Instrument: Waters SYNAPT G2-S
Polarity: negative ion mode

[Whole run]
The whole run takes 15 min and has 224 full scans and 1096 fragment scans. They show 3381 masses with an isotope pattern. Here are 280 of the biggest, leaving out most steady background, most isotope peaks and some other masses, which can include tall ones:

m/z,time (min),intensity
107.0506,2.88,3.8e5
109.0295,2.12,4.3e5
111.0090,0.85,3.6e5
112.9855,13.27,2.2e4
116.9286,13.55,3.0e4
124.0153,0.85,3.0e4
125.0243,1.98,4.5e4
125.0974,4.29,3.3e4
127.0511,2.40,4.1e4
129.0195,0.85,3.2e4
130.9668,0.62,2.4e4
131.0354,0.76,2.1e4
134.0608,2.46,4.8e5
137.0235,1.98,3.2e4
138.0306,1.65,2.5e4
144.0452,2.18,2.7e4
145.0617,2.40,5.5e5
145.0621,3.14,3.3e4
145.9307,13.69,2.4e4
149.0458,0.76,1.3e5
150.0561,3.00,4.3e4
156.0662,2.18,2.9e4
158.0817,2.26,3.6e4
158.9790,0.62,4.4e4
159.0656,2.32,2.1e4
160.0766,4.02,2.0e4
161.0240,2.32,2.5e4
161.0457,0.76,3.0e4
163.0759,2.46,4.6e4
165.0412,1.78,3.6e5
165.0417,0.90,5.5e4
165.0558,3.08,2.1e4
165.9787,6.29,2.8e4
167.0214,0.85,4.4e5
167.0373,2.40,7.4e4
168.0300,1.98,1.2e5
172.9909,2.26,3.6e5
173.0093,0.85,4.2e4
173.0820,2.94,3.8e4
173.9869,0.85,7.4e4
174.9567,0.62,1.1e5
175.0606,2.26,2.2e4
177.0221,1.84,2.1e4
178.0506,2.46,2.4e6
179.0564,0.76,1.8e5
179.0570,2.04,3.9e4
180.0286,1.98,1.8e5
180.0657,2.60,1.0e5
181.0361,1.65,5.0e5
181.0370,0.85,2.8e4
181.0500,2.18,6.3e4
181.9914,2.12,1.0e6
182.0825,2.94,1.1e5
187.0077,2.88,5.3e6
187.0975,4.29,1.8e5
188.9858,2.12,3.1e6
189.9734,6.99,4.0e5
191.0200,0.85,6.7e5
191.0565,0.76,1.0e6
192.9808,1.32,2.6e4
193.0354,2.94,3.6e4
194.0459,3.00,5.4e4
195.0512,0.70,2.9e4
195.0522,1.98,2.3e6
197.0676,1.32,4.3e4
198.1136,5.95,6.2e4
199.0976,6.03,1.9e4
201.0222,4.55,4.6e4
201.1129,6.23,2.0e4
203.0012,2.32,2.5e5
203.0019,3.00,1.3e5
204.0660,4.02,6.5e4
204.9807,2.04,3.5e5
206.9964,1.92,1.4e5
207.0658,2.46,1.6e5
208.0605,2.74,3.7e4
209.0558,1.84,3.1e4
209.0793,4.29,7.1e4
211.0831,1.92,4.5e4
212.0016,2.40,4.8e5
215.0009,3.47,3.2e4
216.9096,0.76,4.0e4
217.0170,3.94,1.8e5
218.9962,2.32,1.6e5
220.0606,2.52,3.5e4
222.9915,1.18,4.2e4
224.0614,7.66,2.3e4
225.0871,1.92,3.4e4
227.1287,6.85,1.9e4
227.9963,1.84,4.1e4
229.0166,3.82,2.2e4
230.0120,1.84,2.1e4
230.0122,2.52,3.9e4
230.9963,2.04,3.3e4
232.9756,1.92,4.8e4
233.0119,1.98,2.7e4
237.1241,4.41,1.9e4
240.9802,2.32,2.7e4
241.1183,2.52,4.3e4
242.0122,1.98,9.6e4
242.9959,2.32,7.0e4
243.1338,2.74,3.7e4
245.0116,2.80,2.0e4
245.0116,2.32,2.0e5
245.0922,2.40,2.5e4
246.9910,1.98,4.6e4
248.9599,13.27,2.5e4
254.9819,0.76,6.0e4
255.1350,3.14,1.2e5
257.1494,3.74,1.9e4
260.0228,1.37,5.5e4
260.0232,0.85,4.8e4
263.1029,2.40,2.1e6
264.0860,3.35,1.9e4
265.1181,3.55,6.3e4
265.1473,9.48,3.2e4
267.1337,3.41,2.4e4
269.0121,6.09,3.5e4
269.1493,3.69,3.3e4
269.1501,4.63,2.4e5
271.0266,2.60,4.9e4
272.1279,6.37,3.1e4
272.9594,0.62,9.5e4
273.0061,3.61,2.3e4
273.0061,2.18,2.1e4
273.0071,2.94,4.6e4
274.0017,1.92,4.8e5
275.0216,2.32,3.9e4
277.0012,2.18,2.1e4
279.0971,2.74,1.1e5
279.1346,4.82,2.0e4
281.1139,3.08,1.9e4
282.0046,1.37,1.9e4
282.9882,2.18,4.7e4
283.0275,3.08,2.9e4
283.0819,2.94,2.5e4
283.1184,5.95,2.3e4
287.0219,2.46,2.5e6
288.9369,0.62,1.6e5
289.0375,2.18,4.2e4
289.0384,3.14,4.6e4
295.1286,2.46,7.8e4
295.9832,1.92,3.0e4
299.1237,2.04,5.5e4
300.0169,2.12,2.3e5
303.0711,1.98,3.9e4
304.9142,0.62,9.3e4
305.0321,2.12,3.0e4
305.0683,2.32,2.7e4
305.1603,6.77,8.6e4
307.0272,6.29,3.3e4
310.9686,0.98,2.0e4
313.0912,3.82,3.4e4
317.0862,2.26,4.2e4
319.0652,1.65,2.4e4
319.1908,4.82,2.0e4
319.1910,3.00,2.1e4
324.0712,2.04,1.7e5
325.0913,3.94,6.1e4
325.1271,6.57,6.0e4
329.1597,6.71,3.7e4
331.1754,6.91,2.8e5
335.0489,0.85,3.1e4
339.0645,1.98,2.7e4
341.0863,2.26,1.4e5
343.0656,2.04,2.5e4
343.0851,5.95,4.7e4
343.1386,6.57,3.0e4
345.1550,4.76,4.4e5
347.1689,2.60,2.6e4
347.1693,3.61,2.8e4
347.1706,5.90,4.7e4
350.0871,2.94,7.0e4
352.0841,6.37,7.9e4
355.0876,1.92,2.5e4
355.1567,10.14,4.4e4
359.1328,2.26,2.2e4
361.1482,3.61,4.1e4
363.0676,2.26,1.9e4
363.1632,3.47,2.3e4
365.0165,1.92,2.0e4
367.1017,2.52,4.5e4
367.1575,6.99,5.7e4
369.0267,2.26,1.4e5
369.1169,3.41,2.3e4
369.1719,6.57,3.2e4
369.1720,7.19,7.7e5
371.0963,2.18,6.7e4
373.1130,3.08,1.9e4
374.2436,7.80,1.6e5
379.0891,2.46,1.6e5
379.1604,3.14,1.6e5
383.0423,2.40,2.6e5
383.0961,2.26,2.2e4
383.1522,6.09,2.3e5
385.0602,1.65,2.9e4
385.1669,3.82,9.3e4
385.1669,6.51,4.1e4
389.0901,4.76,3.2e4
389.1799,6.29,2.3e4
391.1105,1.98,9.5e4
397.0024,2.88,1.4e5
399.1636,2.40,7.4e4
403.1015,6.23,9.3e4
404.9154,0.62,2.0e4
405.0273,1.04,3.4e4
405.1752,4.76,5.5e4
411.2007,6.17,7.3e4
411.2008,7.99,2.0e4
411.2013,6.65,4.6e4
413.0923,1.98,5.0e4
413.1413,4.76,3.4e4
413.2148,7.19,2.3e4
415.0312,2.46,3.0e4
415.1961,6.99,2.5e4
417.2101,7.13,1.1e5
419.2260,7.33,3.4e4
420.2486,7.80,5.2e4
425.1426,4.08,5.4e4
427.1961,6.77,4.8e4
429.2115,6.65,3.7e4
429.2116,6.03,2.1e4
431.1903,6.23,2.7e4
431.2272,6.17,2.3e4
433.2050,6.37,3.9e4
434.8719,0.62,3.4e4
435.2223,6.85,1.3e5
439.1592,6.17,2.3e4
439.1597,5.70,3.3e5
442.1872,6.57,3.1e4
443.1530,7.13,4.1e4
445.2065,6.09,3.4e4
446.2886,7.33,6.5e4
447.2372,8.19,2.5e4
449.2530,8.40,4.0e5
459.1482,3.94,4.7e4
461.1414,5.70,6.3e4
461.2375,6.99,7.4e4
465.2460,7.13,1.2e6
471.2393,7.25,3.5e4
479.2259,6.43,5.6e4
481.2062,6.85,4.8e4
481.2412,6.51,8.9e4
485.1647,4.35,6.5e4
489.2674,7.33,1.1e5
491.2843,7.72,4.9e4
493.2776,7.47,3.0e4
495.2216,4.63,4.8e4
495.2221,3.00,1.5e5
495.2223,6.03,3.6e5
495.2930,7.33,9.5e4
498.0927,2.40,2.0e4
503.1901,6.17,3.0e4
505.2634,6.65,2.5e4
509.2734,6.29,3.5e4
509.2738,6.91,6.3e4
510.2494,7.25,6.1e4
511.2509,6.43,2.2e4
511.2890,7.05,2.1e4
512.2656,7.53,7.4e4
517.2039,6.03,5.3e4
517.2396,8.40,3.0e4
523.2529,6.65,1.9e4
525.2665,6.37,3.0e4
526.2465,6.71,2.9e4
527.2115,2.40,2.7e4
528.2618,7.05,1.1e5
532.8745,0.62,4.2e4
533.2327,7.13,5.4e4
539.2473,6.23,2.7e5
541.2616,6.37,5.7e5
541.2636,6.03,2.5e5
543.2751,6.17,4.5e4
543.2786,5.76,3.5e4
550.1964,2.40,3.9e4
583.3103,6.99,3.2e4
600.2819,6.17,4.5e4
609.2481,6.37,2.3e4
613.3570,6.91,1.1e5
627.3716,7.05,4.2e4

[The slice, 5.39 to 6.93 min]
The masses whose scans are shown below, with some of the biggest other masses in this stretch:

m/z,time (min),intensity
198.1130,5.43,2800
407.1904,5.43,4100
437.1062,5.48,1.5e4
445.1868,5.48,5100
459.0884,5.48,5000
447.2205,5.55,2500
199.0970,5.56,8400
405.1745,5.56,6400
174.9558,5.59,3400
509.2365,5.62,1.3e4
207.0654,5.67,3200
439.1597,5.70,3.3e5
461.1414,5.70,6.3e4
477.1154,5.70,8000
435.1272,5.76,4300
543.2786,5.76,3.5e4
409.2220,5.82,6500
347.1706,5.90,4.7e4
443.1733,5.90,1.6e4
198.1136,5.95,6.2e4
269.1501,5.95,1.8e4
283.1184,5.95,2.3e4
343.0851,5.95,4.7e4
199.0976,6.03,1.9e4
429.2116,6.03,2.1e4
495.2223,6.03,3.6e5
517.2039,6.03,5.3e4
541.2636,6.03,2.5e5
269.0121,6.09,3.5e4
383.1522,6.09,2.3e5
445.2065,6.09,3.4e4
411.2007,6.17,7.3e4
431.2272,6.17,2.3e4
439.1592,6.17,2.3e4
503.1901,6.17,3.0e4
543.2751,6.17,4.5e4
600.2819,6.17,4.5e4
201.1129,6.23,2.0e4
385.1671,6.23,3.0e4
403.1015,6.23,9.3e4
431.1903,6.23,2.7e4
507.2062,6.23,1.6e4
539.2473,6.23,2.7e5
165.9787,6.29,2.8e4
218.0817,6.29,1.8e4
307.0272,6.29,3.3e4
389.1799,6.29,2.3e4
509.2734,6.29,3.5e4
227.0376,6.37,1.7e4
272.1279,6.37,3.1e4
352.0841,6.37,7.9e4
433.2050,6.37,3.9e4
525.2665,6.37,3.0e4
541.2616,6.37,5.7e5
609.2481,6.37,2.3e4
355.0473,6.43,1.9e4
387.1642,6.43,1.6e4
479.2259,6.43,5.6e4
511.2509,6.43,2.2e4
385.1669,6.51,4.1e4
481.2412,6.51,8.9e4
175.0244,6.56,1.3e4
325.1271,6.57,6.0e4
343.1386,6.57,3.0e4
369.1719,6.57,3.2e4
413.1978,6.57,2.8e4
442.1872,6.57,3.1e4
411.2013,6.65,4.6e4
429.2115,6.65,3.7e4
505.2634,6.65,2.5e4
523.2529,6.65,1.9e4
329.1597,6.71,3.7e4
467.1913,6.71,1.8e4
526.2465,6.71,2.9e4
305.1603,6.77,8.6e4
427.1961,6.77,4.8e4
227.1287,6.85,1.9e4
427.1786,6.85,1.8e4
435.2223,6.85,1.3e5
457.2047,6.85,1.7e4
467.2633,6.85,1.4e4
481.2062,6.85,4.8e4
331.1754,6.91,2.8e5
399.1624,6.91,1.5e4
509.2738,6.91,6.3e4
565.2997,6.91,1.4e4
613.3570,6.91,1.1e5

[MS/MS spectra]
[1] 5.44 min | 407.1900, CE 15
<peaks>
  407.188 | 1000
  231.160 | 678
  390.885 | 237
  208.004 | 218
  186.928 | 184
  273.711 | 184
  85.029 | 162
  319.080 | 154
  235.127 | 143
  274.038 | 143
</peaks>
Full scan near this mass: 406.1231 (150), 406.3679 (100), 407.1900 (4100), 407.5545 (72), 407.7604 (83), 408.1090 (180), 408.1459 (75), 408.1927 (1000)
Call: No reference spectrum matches. No confident formula. Neutral losses: C6H8O6 to 231.160.

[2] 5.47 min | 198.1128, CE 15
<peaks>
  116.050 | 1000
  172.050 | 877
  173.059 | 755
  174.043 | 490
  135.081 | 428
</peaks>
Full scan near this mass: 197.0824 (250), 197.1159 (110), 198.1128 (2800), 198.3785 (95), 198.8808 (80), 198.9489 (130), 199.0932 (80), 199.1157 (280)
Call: Tentative composition C10H16NO3-. Much of the strong signal is not assigned to this ion.

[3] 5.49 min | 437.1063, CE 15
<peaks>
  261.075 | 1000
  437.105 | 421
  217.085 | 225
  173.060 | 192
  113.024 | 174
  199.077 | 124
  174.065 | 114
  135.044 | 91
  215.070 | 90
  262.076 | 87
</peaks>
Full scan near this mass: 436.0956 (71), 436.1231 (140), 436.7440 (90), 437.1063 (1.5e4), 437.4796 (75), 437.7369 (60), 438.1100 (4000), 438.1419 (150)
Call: Tentative composition C20H21O11-. A better scan would help confirm this. Estimated probability 0.70.
Peak assignments:
  437.105 = precursor
  261.075 = C14H13O5-
  217.085 = C13H13O3-
  199.077 = C13H11O2-
  173.060 = C11H9O2-
  135.044 = C8H7O2-
  113.024 = C5H5O3-

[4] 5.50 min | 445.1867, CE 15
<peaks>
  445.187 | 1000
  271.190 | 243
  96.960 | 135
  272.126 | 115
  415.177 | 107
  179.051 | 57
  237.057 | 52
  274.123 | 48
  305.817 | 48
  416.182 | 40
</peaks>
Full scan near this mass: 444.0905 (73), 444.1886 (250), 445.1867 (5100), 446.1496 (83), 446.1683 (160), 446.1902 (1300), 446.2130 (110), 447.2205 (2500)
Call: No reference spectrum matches. No confident formula. Neutral losses: CH2O to 415.177.

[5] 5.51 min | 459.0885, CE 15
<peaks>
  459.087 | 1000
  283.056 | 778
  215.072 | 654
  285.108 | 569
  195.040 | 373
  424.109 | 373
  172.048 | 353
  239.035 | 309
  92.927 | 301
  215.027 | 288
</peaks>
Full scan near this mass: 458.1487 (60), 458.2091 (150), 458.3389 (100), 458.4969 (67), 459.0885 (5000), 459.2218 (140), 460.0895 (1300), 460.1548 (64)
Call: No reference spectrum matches. No confident formula. Neutral losses: C6H8O6 to 283.056.

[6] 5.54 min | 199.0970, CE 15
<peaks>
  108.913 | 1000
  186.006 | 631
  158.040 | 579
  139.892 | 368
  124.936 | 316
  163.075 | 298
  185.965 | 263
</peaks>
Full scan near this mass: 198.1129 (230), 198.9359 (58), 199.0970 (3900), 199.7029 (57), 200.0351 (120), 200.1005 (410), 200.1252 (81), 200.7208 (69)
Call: Tentative composition C10H15O4-. A better scan would help confirm this. Much of the strong signal is not assigned to this ion.

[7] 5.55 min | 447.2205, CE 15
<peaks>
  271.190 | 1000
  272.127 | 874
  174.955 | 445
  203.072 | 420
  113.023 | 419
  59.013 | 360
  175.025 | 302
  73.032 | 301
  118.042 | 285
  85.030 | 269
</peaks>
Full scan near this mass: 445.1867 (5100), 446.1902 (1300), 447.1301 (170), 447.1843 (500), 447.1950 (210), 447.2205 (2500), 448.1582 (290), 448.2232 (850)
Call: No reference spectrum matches. No confident formula. Neutral losses: C6H8O6 to 271.190.

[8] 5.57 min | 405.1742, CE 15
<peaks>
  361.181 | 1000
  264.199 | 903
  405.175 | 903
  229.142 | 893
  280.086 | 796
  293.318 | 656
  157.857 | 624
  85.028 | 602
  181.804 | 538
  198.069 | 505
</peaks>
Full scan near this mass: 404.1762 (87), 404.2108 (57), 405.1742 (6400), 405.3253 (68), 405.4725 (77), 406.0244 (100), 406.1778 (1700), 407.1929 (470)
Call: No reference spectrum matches. No confident formula. Neutral losses: C6H8O6 to 229.142.

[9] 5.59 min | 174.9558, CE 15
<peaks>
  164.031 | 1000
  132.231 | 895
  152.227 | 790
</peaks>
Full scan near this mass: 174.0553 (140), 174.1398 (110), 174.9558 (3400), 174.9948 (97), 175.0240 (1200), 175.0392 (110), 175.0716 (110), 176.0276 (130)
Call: Tentative composition CH5O6P2-. A better scan would help confirm this. Much of the strong signal is not assigned to this ion.

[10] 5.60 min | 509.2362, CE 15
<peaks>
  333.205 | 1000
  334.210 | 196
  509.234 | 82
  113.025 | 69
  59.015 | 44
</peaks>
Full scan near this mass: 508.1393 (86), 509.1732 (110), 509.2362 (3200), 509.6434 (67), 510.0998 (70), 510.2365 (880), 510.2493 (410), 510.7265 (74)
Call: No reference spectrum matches. No confident formula. Neutral losses: C6H8O6 to 333.205.

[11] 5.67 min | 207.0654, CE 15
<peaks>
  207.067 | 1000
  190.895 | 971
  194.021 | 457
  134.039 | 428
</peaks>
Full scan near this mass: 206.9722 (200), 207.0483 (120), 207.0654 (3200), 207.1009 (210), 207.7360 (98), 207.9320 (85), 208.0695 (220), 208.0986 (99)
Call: Tentative composition C11H11O4-. Much of the strong signal is not assigned to this ion.

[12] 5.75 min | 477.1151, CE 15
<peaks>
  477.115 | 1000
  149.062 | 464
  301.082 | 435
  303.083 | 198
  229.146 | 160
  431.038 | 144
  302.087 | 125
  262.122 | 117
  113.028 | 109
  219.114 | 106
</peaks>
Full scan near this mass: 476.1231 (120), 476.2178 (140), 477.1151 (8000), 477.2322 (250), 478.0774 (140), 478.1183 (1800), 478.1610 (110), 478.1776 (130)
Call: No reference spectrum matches. No confident formula. Neutral losses: C6H8O6 to 301.082.

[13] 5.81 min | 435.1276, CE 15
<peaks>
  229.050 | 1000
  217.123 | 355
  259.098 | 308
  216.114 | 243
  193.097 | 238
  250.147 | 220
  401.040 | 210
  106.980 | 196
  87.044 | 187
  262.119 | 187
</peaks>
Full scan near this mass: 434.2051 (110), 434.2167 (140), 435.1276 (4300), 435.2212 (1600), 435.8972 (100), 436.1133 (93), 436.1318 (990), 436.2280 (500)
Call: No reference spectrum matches. Tentative formulas, best first: C15H24N4O9P-, score 0.13. Neutral losses: C6H8O6 to 259.098.

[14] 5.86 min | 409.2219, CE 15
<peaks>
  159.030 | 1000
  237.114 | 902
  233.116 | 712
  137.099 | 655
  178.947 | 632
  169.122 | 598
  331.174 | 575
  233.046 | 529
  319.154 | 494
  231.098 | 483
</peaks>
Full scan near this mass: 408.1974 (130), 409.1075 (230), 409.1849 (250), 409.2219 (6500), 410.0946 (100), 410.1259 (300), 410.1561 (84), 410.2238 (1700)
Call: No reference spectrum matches. No confident formula. Neutral losses: C6H6 to 331.174.

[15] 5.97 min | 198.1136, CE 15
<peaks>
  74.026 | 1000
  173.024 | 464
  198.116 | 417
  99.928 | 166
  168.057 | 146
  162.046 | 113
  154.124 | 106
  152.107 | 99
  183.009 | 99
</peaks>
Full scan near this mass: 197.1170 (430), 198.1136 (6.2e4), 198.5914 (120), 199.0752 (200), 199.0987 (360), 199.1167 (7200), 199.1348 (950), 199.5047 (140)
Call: Composition C10H16NO3-; not identified further. Estimated probability 0.91. Class: Carboxylic acids and derivatives.
Peak assignments:
  198.116 = precursor
  154.124 = C9H16NO-
  152.107 = C9H14NO-
  74.026 = C2H4NO2-

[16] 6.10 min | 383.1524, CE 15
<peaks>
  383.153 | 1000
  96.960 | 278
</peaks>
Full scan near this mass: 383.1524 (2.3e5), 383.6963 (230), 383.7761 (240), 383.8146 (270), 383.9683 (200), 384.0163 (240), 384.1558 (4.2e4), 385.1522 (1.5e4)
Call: Likely formula C19H28O6S ([M-H]-, ion C19H27O6S-). Estimated probability 0.96. Class: Steroids and steroid derivatives.
Peak assignments:
  383.153 = precursor
  96.960 = HO4S-
Structure candidates for C19H28O6S [M-H]-, most likely first:
  19% 3beta-sulfooxy-16alpha-hydroxy-androst-5-en-17-one, CC12CCC3C(CC=C4CC(OS(=O)(=O)O)CCC43C)C1CC(O)C2=O
  6% CC12CCC3C(C(O)C=C4CC(OS(=O)(=O)O)CCC43C)C1CCC2=O
  5% 11-ketoetiocholanolone sulfate, CC12CC(=O)C3C(CCC4CC(OS(=O)(=O)O)CCC43C)C1CCC2=O
  4% 19-hydroxy-17-oxoandrost-5-en-3-yl sulfuric acid, CC12CCC3C(CC=C4CC(OS(=O)(=O)O)CCC43CO)C1CCC2=O
  4% CC12CCC3C(CC=C4CC(O)(OS(=O)(=O)O)CCC43C)C1CCC2=O
  62% something else

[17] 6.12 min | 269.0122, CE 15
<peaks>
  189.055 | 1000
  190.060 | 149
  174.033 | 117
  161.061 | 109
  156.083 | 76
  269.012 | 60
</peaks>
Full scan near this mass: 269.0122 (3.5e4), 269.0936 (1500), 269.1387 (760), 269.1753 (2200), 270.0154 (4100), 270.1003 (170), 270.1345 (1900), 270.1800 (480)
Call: Likely formula C11H10O6S ([M-H]-, ion C11H9O6S-). Estimated probability 0.83.
Peak assignments:
  269.012 = precursor
  189.055 = C11H9O3-
  161.061 = C10H9O2-

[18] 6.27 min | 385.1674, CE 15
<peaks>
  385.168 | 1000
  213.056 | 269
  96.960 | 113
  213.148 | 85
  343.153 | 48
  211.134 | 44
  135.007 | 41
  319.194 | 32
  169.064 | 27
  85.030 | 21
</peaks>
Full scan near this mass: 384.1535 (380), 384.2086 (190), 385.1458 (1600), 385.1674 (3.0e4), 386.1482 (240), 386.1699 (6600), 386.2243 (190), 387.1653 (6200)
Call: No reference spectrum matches. No confident formula.

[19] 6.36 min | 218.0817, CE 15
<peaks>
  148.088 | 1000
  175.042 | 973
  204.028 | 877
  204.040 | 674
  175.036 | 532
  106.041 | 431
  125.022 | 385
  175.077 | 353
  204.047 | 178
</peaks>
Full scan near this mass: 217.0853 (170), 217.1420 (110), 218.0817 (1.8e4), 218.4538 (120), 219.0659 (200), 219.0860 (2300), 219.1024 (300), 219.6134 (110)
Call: Tentative composition C12H12NO3-. A better scan would help confirm this. Much of the strong signal is not assigned to this ion.

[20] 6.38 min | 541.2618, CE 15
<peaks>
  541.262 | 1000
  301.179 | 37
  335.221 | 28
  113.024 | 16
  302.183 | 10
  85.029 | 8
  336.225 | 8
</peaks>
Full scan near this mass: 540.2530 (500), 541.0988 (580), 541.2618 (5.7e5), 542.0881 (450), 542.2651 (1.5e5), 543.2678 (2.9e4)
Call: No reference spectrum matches. No confident formula.

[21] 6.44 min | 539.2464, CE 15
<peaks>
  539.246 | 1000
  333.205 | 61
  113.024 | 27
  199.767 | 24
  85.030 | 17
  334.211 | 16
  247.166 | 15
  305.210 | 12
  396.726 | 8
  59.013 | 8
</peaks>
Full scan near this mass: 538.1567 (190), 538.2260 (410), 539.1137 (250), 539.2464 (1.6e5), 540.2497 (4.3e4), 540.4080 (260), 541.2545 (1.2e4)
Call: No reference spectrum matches. No confident formula.

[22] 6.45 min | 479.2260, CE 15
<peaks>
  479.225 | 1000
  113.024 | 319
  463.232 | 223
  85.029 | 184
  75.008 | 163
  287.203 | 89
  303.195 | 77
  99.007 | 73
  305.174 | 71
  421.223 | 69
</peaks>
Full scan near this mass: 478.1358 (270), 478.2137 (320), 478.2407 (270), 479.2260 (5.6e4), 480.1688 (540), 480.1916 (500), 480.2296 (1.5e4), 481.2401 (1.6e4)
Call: Likely formula C25H36O9 ([M-H]-, ion C25H35O9-). A better scan would help confirm this. Estimated probability 0.70.
Peak assignments:
  479.225 = precursor
  421.223 = C23H33O7-
  305.174 = C18H25O4-
  303.195 = C19H27O3-
  287.203 = C19H27O2-
  113.024 = C5H5O3-
  85.029 = C4H5O2-
  75.008 = C2H3O3-
Structure candidates for C25H36O9 [M-H]-, most likely first:
  13% 11-Oxo-androsterone glucuronide, CC12CC(=O)C3C(CCC4CC(OC5OC(C(=O)O)C(O)C(O)C5O)CCC43C)C1CCC2=O
  87% something else

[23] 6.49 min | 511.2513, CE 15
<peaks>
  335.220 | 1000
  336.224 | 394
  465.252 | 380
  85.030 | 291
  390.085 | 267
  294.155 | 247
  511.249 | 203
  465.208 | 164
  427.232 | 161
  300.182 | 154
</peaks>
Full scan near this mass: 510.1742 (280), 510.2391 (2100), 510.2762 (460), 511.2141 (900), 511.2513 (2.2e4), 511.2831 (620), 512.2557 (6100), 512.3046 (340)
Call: Composition C26H39O10-; not identified further. A better scan would help confirm this.

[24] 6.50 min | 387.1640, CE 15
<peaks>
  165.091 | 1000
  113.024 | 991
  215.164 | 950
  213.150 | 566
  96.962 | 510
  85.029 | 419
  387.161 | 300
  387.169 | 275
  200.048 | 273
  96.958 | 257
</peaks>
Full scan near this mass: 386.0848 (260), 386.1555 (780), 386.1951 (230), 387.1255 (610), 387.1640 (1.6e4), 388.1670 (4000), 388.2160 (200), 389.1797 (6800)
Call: Likely formula C18H28O9 ([M-H]-, ion C18H27O9-). A better scan would help confirm this. Estimated probability 0.86.
Peak assignments:
  387.169 = precursor
  215.164 = C12H23O3-
  213.150 = C12H21O3-
  165.091 = C10H13O2-
  113.024 = C5H5O3-
  85.029 = C4H5O2-

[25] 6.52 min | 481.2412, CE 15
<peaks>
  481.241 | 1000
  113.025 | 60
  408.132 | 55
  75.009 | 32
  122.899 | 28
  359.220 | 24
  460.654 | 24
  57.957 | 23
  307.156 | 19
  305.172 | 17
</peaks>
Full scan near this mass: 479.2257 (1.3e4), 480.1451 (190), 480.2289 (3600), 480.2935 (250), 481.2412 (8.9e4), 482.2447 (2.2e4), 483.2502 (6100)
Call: Composition C25H37O9-; not identified further. A better scan would help confirm this.

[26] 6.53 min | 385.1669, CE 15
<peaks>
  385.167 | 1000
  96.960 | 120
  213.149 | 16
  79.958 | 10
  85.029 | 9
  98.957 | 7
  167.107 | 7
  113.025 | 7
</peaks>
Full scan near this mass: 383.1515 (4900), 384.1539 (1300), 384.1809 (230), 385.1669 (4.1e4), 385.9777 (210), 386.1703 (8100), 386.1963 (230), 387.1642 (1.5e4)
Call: Likely formula C19H30O6S ([M-H]-, ion C19H29O6S-). Estimated probability 0.95. Class: Steroids and steroid derivatives.
Peak assignments:
  385.167 = precursor
  213.149 = C12H21O3-
  167.107 = C10H15O2-
  113.025 = C5H5O3-
  96.960 = HO4S-
  85.029 = C4H5O2-
Structure candidates for C19H30O6S [M-H]-, most likely first:
  10% CC12CCC(OS(=O)(=O)O)CC1=CCC1C2CCC2(C)C(O)C(O)CC12
  8% CC12CCC3C(CCC4C(O)C(OS(=O)(=O)O)CCC43C)C1CCC2=O
  8% 11-beta-Hydroxyandrosterone-3-sulfate, CC12CC(O)C3C(CCC4CC(OS(=O)(=O)O)CCC43C)C1CCC2=O
  3% CC12CCC(O)CC1=CC(O)C1C2CCC2(C)C(OS(=O)(=O)O)CCC12
  71% something else

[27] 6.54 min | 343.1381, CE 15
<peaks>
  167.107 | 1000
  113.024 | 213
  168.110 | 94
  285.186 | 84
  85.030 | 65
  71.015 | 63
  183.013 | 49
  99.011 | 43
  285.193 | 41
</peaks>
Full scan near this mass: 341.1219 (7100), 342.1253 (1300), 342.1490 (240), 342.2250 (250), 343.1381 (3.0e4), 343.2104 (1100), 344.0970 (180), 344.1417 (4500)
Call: Likely formula C16H24O8 ([M-H]-, ion C16H23O8-). A better scan would help confirm this. Estimated probability 0.93.
Peak assignments:
  183.013 = C4H7O8-
  167.107 = C10H15O2-
  113.024 = C5H5O3-
  85.030 = C4H5O2-
  71.015 = C3H3O2-

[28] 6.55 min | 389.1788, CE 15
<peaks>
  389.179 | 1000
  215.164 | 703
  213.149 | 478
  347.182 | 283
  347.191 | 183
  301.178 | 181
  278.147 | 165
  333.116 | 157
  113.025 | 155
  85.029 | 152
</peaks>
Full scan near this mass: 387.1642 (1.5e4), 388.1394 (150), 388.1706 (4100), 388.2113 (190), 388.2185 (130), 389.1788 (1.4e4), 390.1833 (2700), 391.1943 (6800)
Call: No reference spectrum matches. No confident formula. Neutral losses: C4H8 to 333.116, C6H8O6 to 213.149.

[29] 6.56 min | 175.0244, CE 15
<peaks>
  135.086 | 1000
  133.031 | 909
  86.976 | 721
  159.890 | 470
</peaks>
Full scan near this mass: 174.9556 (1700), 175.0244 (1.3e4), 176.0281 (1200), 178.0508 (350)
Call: Composition C6H7O6-; not identified further. A better scan would help confirm this. Much of the strong signal is not assigned to this ion.

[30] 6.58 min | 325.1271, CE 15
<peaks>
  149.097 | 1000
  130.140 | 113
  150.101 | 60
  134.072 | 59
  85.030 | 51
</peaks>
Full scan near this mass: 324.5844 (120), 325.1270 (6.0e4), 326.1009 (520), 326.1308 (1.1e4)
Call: Tentative composition C16H21O7-. A better scan would help confirm this. Estimated probability 0.79.
Peak assignments:
  149.097 = C10H13O-
  85.030 = C4H5O2-

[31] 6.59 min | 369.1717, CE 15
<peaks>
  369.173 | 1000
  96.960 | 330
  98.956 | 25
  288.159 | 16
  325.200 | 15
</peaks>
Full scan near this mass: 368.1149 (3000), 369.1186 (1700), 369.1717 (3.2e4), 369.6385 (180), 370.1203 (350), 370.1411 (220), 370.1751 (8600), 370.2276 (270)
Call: Likely epiandrosterone sulfate, CC12CCC3C(CCC4CC(OS(=O)(=O)O)CCC43C)C1CCC2=O (C19H30O5S, [M-H]-). Estimated probability 0.73. Class: Steroids and steroid derivatives. A better scan would help confirm this.
Peak assignments:
  369.173 = precursor
  325.200 = C18H29O5-
  96.960 = HO4S- hydrogen sulfate
Structure candidates for C19H30O5S [M-H]-, most likely first:
  73% epiandrosterone sulfate, CC12CCC3C(CCC4CC(OS(=O)(=O)O)CCC43C)C1CCC2=O
  4% 4-androsten-3beta,17beta-diol 17-sulfate, CC12CCC(O)C=C1CCC1C2CCC2(C)C(OS(=O)(=O)O)CCC12
  23% something else

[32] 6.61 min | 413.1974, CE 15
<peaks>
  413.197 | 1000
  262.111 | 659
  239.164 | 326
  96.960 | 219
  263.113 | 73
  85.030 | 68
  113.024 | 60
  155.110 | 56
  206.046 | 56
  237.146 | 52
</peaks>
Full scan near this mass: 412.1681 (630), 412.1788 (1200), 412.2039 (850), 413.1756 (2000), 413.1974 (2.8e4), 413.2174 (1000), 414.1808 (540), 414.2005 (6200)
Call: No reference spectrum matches. No confident formula.

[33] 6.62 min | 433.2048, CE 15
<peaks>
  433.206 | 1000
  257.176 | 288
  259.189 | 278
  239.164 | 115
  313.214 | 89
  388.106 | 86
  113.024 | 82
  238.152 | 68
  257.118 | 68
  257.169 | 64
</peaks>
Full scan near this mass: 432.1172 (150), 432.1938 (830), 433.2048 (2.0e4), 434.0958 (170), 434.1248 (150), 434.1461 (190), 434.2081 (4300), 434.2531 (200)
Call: Composition C20H33O10-; not identified further. A better scan would help confirm this.

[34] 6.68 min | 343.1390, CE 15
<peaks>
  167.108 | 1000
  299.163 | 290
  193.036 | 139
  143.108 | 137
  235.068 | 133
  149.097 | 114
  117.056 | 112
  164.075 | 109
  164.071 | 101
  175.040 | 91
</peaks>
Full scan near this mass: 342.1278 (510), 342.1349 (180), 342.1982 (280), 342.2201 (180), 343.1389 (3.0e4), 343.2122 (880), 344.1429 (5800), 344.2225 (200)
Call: Tentative composition C16H23O8-. Estimated probability 0.60.
Peak assignments:
  193.036 = C6H9O7-
  175.040 = C10H7O3-
  167.108 = C10H15O2-
  149.097 = C10H13O-
  143.108 = C8H15O2-
  117.056 = C5H9O3-

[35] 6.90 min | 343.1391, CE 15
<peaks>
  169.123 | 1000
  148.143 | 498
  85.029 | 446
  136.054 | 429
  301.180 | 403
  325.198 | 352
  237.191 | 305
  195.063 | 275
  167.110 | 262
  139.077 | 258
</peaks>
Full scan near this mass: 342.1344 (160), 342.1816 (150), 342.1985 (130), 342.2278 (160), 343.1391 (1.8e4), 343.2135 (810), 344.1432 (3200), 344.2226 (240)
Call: Tentative composition C16H23O8-. Much of the strong signal is not assigned to this ion.

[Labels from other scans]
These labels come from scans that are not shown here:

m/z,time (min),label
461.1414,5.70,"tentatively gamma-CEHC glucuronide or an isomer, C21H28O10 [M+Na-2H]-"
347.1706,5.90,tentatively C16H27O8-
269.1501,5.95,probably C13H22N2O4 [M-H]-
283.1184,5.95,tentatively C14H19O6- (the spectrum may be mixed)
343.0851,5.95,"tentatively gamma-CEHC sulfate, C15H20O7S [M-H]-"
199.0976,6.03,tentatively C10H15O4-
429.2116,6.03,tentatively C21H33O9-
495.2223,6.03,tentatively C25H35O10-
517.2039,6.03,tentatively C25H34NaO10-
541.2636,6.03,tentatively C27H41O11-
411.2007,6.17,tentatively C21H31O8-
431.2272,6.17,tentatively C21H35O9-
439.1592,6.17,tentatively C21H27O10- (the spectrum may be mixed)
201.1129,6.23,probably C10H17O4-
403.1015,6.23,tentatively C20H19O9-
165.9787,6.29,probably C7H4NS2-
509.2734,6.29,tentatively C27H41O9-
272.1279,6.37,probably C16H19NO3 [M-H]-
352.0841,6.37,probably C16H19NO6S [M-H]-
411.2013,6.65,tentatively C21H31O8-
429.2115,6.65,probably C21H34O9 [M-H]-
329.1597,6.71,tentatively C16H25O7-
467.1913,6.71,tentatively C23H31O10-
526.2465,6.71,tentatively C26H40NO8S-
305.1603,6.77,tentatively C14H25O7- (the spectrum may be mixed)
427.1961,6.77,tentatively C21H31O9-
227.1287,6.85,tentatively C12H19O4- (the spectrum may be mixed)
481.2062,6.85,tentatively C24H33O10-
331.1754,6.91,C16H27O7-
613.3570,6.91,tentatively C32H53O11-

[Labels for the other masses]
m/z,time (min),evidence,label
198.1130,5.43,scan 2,tentatively C10H16NO3- (the spectrum may be mixed)
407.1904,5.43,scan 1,unknown
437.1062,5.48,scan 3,tentatively C20H21O11-
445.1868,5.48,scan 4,unknown
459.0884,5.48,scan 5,unknown
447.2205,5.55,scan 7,unknown
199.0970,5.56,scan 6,tentatively C10H15O4- (the spectrum may be mixed)
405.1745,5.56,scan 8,unknown
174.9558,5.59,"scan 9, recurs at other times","tentatively CH5O6P2- (the spectrum may be mixed) (perhaps background, or a peak's tail)"
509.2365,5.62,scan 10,unknown
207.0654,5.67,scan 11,tentatively C11H11O4- (the spectrum may be mixed)
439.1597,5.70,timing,probably [M-H]- of the molecule that gives 461.1414 (tentatively gamma-CEHC glucuronide or an isomer)
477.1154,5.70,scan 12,unknown
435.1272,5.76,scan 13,unknown
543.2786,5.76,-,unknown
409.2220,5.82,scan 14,unknown
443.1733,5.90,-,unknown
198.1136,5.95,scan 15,C10H16NO3-
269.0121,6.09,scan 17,probably C11H10O6S [M-H]-
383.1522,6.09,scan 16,probably C19H28O6S [M-H]-
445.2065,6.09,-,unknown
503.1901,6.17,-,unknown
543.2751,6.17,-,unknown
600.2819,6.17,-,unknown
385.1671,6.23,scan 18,unknown
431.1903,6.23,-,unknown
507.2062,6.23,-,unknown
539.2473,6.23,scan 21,unknown
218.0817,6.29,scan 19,tentatively C12H12NO3- (the spectrum may be mixed)
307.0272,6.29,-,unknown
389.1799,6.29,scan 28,unknown
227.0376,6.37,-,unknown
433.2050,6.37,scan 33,probably C20H33O10-
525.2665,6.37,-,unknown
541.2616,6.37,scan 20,unknown
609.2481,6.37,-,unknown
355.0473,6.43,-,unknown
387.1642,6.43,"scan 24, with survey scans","probably an isotope peak of 385.1669, and not the ion that its scan alone suggests"
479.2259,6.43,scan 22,probably C25H36O9 [M-H]-
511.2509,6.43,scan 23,probably C26H39O10-
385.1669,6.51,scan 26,probably C19H30O6S [M-H]-
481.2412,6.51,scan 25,probably C25H37O9-
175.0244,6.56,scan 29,probably C6H7O6- (the spectrum may be mixed)
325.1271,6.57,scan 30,tentatively C16H21O7-
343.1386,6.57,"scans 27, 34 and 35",probably C16H24O8 [M-H]-
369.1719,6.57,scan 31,"likely epiandrosterone sulfate, C19H30O5S [M-H]-"
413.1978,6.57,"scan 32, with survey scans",probably an isotope peak of 411.2013
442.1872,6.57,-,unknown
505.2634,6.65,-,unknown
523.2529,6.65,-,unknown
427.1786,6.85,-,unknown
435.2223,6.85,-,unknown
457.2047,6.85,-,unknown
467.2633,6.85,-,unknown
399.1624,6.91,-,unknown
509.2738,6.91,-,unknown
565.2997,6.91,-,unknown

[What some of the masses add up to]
- At 5.70 min, 2 masses probably come from one molecule, tentatively gamma-CEHC glucuronide or an isomer (C21H28O10): 461.1414 [M+Na-2H]- and 439.1597 [M-H]-.